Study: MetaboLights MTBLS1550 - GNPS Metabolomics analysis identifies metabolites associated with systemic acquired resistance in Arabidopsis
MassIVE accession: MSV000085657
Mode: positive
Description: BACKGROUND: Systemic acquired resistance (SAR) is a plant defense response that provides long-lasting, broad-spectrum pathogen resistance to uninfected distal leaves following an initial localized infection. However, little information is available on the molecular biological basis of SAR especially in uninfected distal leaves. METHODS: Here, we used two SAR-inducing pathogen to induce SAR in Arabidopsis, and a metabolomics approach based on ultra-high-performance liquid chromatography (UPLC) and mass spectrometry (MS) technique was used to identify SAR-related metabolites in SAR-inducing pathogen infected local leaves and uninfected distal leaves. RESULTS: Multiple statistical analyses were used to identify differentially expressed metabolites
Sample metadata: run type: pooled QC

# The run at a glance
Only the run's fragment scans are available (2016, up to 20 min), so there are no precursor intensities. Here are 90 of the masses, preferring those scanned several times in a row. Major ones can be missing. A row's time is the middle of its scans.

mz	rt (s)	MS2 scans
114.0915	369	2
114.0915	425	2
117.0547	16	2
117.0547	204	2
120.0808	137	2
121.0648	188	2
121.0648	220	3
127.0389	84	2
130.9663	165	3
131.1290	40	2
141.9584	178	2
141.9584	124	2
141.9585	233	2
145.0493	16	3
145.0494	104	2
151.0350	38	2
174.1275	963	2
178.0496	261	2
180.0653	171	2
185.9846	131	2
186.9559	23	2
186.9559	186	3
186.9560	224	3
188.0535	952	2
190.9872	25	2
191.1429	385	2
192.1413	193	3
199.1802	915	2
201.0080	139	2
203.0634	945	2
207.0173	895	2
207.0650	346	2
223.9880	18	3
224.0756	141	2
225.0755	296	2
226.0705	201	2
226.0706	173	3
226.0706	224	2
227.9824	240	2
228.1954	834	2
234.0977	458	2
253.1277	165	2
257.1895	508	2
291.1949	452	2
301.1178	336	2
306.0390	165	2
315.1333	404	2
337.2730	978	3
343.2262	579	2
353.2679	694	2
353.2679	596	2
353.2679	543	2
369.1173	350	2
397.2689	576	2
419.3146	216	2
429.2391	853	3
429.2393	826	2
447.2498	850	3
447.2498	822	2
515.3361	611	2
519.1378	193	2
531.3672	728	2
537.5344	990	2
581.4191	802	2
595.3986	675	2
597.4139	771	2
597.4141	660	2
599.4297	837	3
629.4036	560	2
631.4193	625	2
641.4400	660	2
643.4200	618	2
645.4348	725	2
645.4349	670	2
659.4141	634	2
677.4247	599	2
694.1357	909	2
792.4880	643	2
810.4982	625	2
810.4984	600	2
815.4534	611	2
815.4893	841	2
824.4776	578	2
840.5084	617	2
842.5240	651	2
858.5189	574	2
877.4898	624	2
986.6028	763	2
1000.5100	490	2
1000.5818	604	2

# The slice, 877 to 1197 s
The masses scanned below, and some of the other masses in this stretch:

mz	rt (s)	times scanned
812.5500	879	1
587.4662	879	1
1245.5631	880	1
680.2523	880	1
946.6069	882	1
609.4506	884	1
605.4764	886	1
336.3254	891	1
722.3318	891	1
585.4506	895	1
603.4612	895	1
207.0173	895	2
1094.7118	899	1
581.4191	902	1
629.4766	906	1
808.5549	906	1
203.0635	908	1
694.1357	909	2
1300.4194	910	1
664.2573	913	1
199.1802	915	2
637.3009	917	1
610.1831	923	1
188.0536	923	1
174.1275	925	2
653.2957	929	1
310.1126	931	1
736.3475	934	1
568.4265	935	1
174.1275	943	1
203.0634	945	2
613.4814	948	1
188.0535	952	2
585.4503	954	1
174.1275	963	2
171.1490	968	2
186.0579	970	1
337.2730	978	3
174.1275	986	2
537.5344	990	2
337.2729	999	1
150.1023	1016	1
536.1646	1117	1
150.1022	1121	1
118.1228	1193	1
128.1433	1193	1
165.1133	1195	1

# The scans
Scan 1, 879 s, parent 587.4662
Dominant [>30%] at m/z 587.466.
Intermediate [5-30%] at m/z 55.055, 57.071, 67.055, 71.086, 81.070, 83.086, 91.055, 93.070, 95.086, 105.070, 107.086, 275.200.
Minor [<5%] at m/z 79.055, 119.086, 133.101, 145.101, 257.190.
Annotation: Composition C37H63O5+; not identified further.
Peaks: 55.055 C4H7+ | 57.071 C4H9+ | 67.055 C5H7+ | 71.086 C5H11+ | 79.055 C6H7+ | 81.070 C6H9+ | 83.086 C6H11+ | 91.055 C7H7+ | 93.070 C7H9+ | 95.086 C7H11+ | 105.070 C8H9+ | 107.086 C8H11+ | 119.086 C9H11+ | 133.101 C10H13+ | 145.101 C11H13+ | 257.190 C18H25O+ | 275.200 C18H27O2+ | 587.466 precursor

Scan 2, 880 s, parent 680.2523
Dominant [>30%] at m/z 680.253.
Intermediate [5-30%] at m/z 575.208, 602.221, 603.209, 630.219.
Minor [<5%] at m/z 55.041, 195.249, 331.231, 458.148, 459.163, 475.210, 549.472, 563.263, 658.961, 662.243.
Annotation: Level 4: C31H36F3N5O9 | [M+H]+.
Peaks: 563.263 C29H36F3N3O5+• | 630.219 C30H31F3N5O7+ | 662.243 C31H35F3N5O8+ (H2O lost) | 680.253 precursor

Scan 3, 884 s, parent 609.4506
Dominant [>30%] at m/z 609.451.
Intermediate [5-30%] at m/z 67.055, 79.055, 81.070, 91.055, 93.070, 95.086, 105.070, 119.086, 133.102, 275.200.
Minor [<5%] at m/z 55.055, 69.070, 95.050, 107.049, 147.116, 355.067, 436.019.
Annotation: Composition C39H61O5+; not identified further.
Peaks: 55.055 C4H7+ | 67.055 C5H7+ | 69.070 C5H9+ | 79.055 C6H7+ | 81.070 C6H9+ | 91.055 C7H7+ | 93.070 C7H9+ | 95.050 C6H7O+ | 95.086 C7H11+ | 105.070 C8H9+ | 107.049 C7H7O+ | 119.086 C9H11+ | 133.102 C10H13+ | 147.116 C11H15+ | 275.200 C18H27O2+ | 609.451 precursor

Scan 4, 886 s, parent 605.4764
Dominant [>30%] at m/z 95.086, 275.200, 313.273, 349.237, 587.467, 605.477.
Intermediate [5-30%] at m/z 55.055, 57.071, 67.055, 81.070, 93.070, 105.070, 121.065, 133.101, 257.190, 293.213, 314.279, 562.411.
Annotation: Tentative composition C37H65O6+.
Peaks: 55.055 C4H7+ | 57.071 C4H9+ | 67.055 C5H7+ | 81.070 C6H9+ | 93.070 C7H9+ | 95.086 C7H11+ | 105.070 C8H9+ | 121.065 C8H9O+ | 133.101 C10H13+ | 257.190 C18H25O+ | 275.200 C18H27O2+ | 349.237 C21H33O4+ | 587.467 C37H63O5+ (H2O lost) | 605.477 precursor

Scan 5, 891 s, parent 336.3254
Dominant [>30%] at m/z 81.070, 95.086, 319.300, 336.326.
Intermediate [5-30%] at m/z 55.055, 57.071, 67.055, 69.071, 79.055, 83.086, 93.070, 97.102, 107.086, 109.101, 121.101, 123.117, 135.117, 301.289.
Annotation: Composition C22H42NO+; not identified further.
Peaks: 55.055 C4H7+ | 57.071 C4H9+ | 67.055 C5H7+ | 69.071 C5H9+ | 79.055 C6H7+ | 81.070 C6H9+ | 83.086 C6H11+ | 93.070 C7H9+ | 95.086 C7H11+ | 97.102 C7H13+ | 107.086 C8H11+ | 109.101 C8H13+ | 121.101 C9H13+ | 123.117 C9H15+ | 135.117 C10H15+ | 301.289 C22H37+ (H2O + NH3 lost) | 319.300 C22H39O+ (NH3 lost) | 336.326 precursor

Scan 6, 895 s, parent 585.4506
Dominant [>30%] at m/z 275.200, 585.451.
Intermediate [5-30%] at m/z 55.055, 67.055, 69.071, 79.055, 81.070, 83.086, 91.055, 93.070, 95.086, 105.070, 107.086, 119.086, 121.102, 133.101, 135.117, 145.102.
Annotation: Composition C37H61O5+; not identified further.
Peaks: 55.055 C4H7+ | 67.055 C5H7+ | 69.071 C5H9+ | 79.055 C6H7+ | 81.070 C6H9+ | 83.086 C6H11+ | 91.055 C7H7+ | 93.070 C7H9+ | 95.086 C7H11+ | 105.070 C8H9+ | 107.086 C8H11+ | 119.086 C9H11+ | 121.102 C9H13+ | 133.101 C10H13+ | 135.117 C10H15+ | 145.102 C11H13+ | 275.200 C18H27O2+ | 585.451 precursor

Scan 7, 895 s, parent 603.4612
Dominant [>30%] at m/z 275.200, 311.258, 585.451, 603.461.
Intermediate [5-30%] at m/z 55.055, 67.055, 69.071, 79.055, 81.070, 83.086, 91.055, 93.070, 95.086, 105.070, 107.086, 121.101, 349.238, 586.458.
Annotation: Tentative composition C37H63O6+.
Peaks: 55.055 C4H7+ | 67.055 C5H7+ | 69.071 C5H9+ | 79.055 C6H7+ | 81.070 C6H9+ | 83.086 C6H11+ | 91.055 C7H7+ | 93.070 C7H9+ | 95.086 C7H11+ | 105.070 C8H9+ | 107.086 C8H11+ | 121.101 C9H13+ | 275.200 C18H27O2+ | 311.258 C19H35O3+ | 349.238 C21H33O4+ | 585.451 C37H61O5+ (H2O lost) | 586.458 C37H62O5+• | 603.461 precursor

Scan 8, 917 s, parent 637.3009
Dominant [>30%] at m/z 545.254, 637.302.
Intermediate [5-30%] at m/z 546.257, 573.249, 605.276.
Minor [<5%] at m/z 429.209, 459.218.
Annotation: C37H41N4O6+; most likely C37H40N4O6 as [M+H]+. No structure assigned. Class: Tetrapyrroles and derivatives.
Possible structures for C37H40N4O6 [M+H]+ (probability): 33% C=Cc1c(C)c2cc3[nH]c(cc4nc(c(CC(=O)OC)c5nc(cc1[nH]2)C(C)=C5C(=O)OC)C(CCC(=O)OC)C4C)c(C)c3C=C | 3% C=Cc1cc2cc3[nH]c(cc4nc(cc5nc(cc1[nH]2)C(C)=C5CCC(=O)OC)C(CCC(=O)OC)=C4C)c(C)c3CCC(=O)OC | 64% not listed
Peaks: 545.254 C34H33N4O3+ (C3H8O3 lost) | 573.249 C35H33N4O4+ | 605.276 C36H37N4O5+ (CH4O lost) | 637.302 precursor

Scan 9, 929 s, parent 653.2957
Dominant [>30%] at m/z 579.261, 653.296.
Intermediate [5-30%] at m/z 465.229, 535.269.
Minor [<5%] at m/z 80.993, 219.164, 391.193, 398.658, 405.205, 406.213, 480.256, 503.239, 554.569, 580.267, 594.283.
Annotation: C37H41N4O7+; most likely C37H40N4O7 as [M+H]+. No structure assigned. Class: Tetrapyrroles and derivatives.
Possible structures for C37H40N4O7 [M+H]+ (probability): 16% C=Cc1c(C)c2cc3nc(c4c5nc(cc6[nH]c(cc1[nH]2)c(C)c6CC)C(C)=C5C(=O)OC4(OC)C(=O)OC)C(CCC(=O)OC)C3C | 16% C=Cc1c2[nH]c(c1C)C=C1N=C(C(=C(O)C(=O)OC)C3=NC(=CC4=NC(=C2)C(C)=C4CC)C(C)=C3C(=O)OC)C(CCC(=O)OC)C1C | 3% CCC1=C(C=O)c2cc3[nH]c(cc4nc(c5c6[nH]c(cc1n2)c(C)c6C(=O)C5(OC)C(=O)OC)C(CCC(=O)OC)C4C)c(C)c3CC (in silico) | 65% not listed
Peaks: 391.193 C26H23N4+ | 406.213 C24H28N3O3+ | 480.256 C35H32N2+• | 579.261 C34H35N4O5+ (C3H6O2 lost) | 653.296 precursor

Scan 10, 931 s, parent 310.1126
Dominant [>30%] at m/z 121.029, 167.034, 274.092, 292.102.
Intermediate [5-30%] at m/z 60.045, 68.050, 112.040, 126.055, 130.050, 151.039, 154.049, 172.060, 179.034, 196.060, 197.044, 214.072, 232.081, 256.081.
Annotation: C11H20NO9+; most likely C11H19NO9 as [M+H]+. No structure assigned. Class: Organooxygen compounds.
Peaks: 60.045 C2H6NO+ | 68.050 C4H6N+ | 112.040 C5H6NO2+ | 121.029 C7H5O2+ | 126.055 C6H8NO2+ | 130.050 C5H8NO3+ | 151.039 C8H7O3+ | 154.049 C7H8NO3+ | 167.034 C8H7O4+ | 172.060 C7H10NO4+ | 179.034 C9H7O4+ | 196.060 C9H10NO4+ | 197.044 C9H9O5+ | 214.072 C9H12NO5+ | 232.081 C9H14NO6+ (C2H6O3 lost) | 256.081 C11H14NO6+ (3 H2O lost) | 274.092 C11H16NO7+ (2 H2O lost) | 292.102 C11H18NO8+ (H2O lost)

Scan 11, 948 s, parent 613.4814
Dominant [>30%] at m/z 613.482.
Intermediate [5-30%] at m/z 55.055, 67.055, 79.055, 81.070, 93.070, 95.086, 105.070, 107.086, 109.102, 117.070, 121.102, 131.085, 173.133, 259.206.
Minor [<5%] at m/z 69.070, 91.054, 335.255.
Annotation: C39H65O5+; most likely C39H64O5 as [M+H]+. No structure assigned. Class: Glycerolipids.
Peaks: 55.055 C4H7+ | 67.055 C5H7+ | 69.070 C5H9+ | 79.055 C6H7+ | 81.070 C6H9+ | 91.054 C7H7+ | 93.070 C7H9+ | 95.086 C7H11+ | 105.070 C8H9+ | 107.086 C8H11+ | 109.102 C8H13+ | 117.070 C9H9+ | 121.102 C9H13+ | 131.085 C10H11+ | 173.133 C13H17+ | 259.206 C18H27O+ | 613.482 precursor

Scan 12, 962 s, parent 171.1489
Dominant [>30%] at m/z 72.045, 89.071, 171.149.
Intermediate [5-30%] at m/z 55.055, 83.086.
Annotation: C9H19N2O+; most likely C9H18N2O as [M+H]+. No structure assigned.
Possible structures for C9H18N2O [M+H]+ (probability): 28% 3-Cyclohexyl-1,1-dimethylurea, CN(C)C(=O)NC1CCCCC1 | 72% not listed
Peaks: 55.055 C4H7+ | 72.045 C3H6NO+ (C6H13N lost) | 83.086 C6H11+ (C3H8N2O lost) | 89.071 C3H9N2O+ (C6H10 lost) | 171.149 precursor

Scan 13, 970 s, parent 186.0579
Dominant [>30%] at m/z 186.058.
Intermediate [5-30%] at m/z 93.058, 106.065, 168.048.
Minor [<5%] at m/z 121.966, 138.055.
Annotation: C8H12NO2S+; most likely C8H11NO2S as [M+H]+. No structure assigned. Class: Pyridines and derivatives.
Peaks: 93.058 C6H7N+• | 106.065 C7H8N+ (CH4O2S lost) | 138.055 C7H8NO2+ (CH4S lost) | 168.048 C8H10NOS+ (H2O lost) | 186.058 precursor

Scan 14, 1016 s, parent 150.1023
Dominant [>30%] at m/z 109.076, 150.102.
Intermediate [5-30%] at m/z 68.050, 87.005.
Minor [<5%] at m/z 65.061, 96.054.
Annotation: Composition C8H12N3+; not identified further.
Peaks: 68.050 C4H6N+ (C4H6N2 lost) | 109.076 C6H9N2+ (C2H3N lost) | 150.102 precursor

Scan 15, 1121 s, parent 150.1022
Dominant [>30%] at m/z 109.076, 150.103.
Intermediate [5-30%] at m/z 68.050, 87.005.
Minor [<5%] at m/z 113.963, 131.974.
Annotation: Composition C8H12N3+; not identified further.
Peaks: 68.050 C4H6N+ (C4H6N2 lost) | 109.076 C6H9N2+ (C2H3N lost) | 150.103 precursor

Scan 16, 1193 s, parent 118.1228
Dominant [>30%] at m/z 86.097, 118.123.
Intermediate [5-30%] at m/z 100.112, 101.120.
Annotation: Composition C6H16NO+; not identified further.
Possible structures for C6H15NO [M+H]+ (probability): 34% N,N-diethylethanamine oxide, CC[N+]([O-])(CC)CC | 66% not listed
Peaks: 86.097 C5H12N+ (CH4O lost) | 100.112 C6H14N+ (H2O lost) | 118.123 precursor

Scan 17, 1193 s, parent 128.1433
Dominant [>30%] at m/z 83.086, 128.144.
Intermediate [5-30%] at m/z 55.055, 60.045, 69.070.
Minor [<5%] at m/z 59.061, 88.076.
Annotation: Composition C8H18N+; not identified further.
Peaks: 55.055 C4H7+ (C4H11N lost) | 69.070 C5H9+ (C3H9N lost) | 83.086 C6H11+ (C2H7N lost) | 128.144 precursor

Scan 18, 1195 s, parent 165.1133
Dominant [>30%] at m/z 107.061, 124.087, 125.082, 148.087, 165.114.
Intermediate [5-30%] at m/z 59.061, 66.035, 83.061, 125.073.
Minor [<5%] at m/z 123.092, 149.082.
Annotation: Composition C8H13N4+; not identified further.
Peaks: 59.061 C2H7N2+ | 66.035 C4H4N+ (C4H9N3 lost) | 83.061 C4H7N2+ (C4H6N2 lost) | 107.061 C6H7N2+ (C2H6N2 lost) | 123.092 C7H11N2+ (CH2N2 lost) | 124.087 C6H10N3+ (C2H3N lost) | 125.082 C5H9N4+ (C3H4 lost) | 148.087 C8H10N3+ (NH3 lost) | 149.082 C7H9N4+ (CH4 lost) | 165.114 precursor

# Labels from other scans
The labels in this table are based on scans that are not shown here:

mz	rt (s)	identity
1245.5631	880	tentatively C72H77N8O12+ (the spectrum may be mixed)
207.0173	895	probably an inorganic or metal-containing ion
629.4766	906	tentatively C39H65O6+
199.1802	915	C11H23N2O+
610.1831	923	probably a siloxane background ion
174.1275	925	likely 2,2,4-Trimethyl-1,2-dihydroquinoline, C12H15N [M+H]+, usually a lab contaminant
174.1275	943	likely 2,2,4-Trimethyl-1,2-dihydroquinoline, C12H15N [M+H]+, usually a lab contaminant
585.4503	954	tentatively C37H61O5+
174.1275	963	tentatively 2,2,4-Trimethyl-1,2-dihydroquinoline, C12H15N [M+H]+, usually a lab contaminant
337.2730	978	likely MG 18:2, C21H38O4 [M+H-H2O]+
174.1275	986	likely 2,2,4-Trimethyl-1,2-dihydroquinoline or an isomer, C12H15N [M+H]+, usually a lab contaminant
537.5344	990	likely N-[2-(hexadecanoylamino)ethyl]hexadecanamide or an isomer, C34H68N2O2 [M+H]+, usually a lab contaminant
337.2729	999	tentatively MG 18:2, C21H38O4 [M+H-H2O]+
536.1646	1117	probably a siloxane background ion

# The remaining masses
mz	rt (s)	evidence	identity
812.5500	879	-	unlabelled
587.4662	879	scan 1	C37H63O5+
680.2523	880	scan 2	probably C31H36F3N5O9 [M+H]+
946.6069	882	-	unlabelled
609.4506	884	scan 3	C39H61O5+
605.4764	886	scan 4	tentatively C37H65O6+
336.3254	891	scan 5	C22H42NO+
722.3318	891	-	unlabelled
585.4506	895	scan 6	C37H61O5+
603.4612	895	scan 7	tentatively C37H63O6+
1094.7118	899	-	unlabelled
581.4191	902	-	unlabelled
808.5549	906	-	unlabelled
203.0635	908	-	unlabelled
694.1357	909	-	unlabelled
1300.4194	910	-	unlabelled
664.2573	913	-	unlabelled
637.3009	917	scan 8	probably C37H40N4O6 [M+H]+
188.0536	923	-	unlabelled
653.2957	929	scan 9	probably C37H40N4O7 [M+H]+
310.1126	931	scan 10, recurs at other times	probably C11H19NO9 [M+H]+ (perhaps background, or a peak's tail)
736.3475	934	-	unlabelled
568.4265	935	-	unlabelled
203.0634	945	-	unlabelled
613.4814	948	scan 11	probably C39H64O5 [M+H]+
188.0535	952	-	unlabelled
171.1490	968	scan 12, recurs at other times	probably C9H18N2O [M+H]+ (perhaps background, or a peak's tail)
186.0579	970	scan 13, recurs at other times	probably C8H11NO2S [M+H]+ (perhaps background, or a peak's tail)
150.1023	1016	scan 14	C8H12N3+
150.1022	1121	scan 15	C8H12N3+
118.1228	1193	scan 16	C6H16NO+
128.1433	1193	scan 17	C8H18N+
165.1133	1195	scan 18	C8H13N4+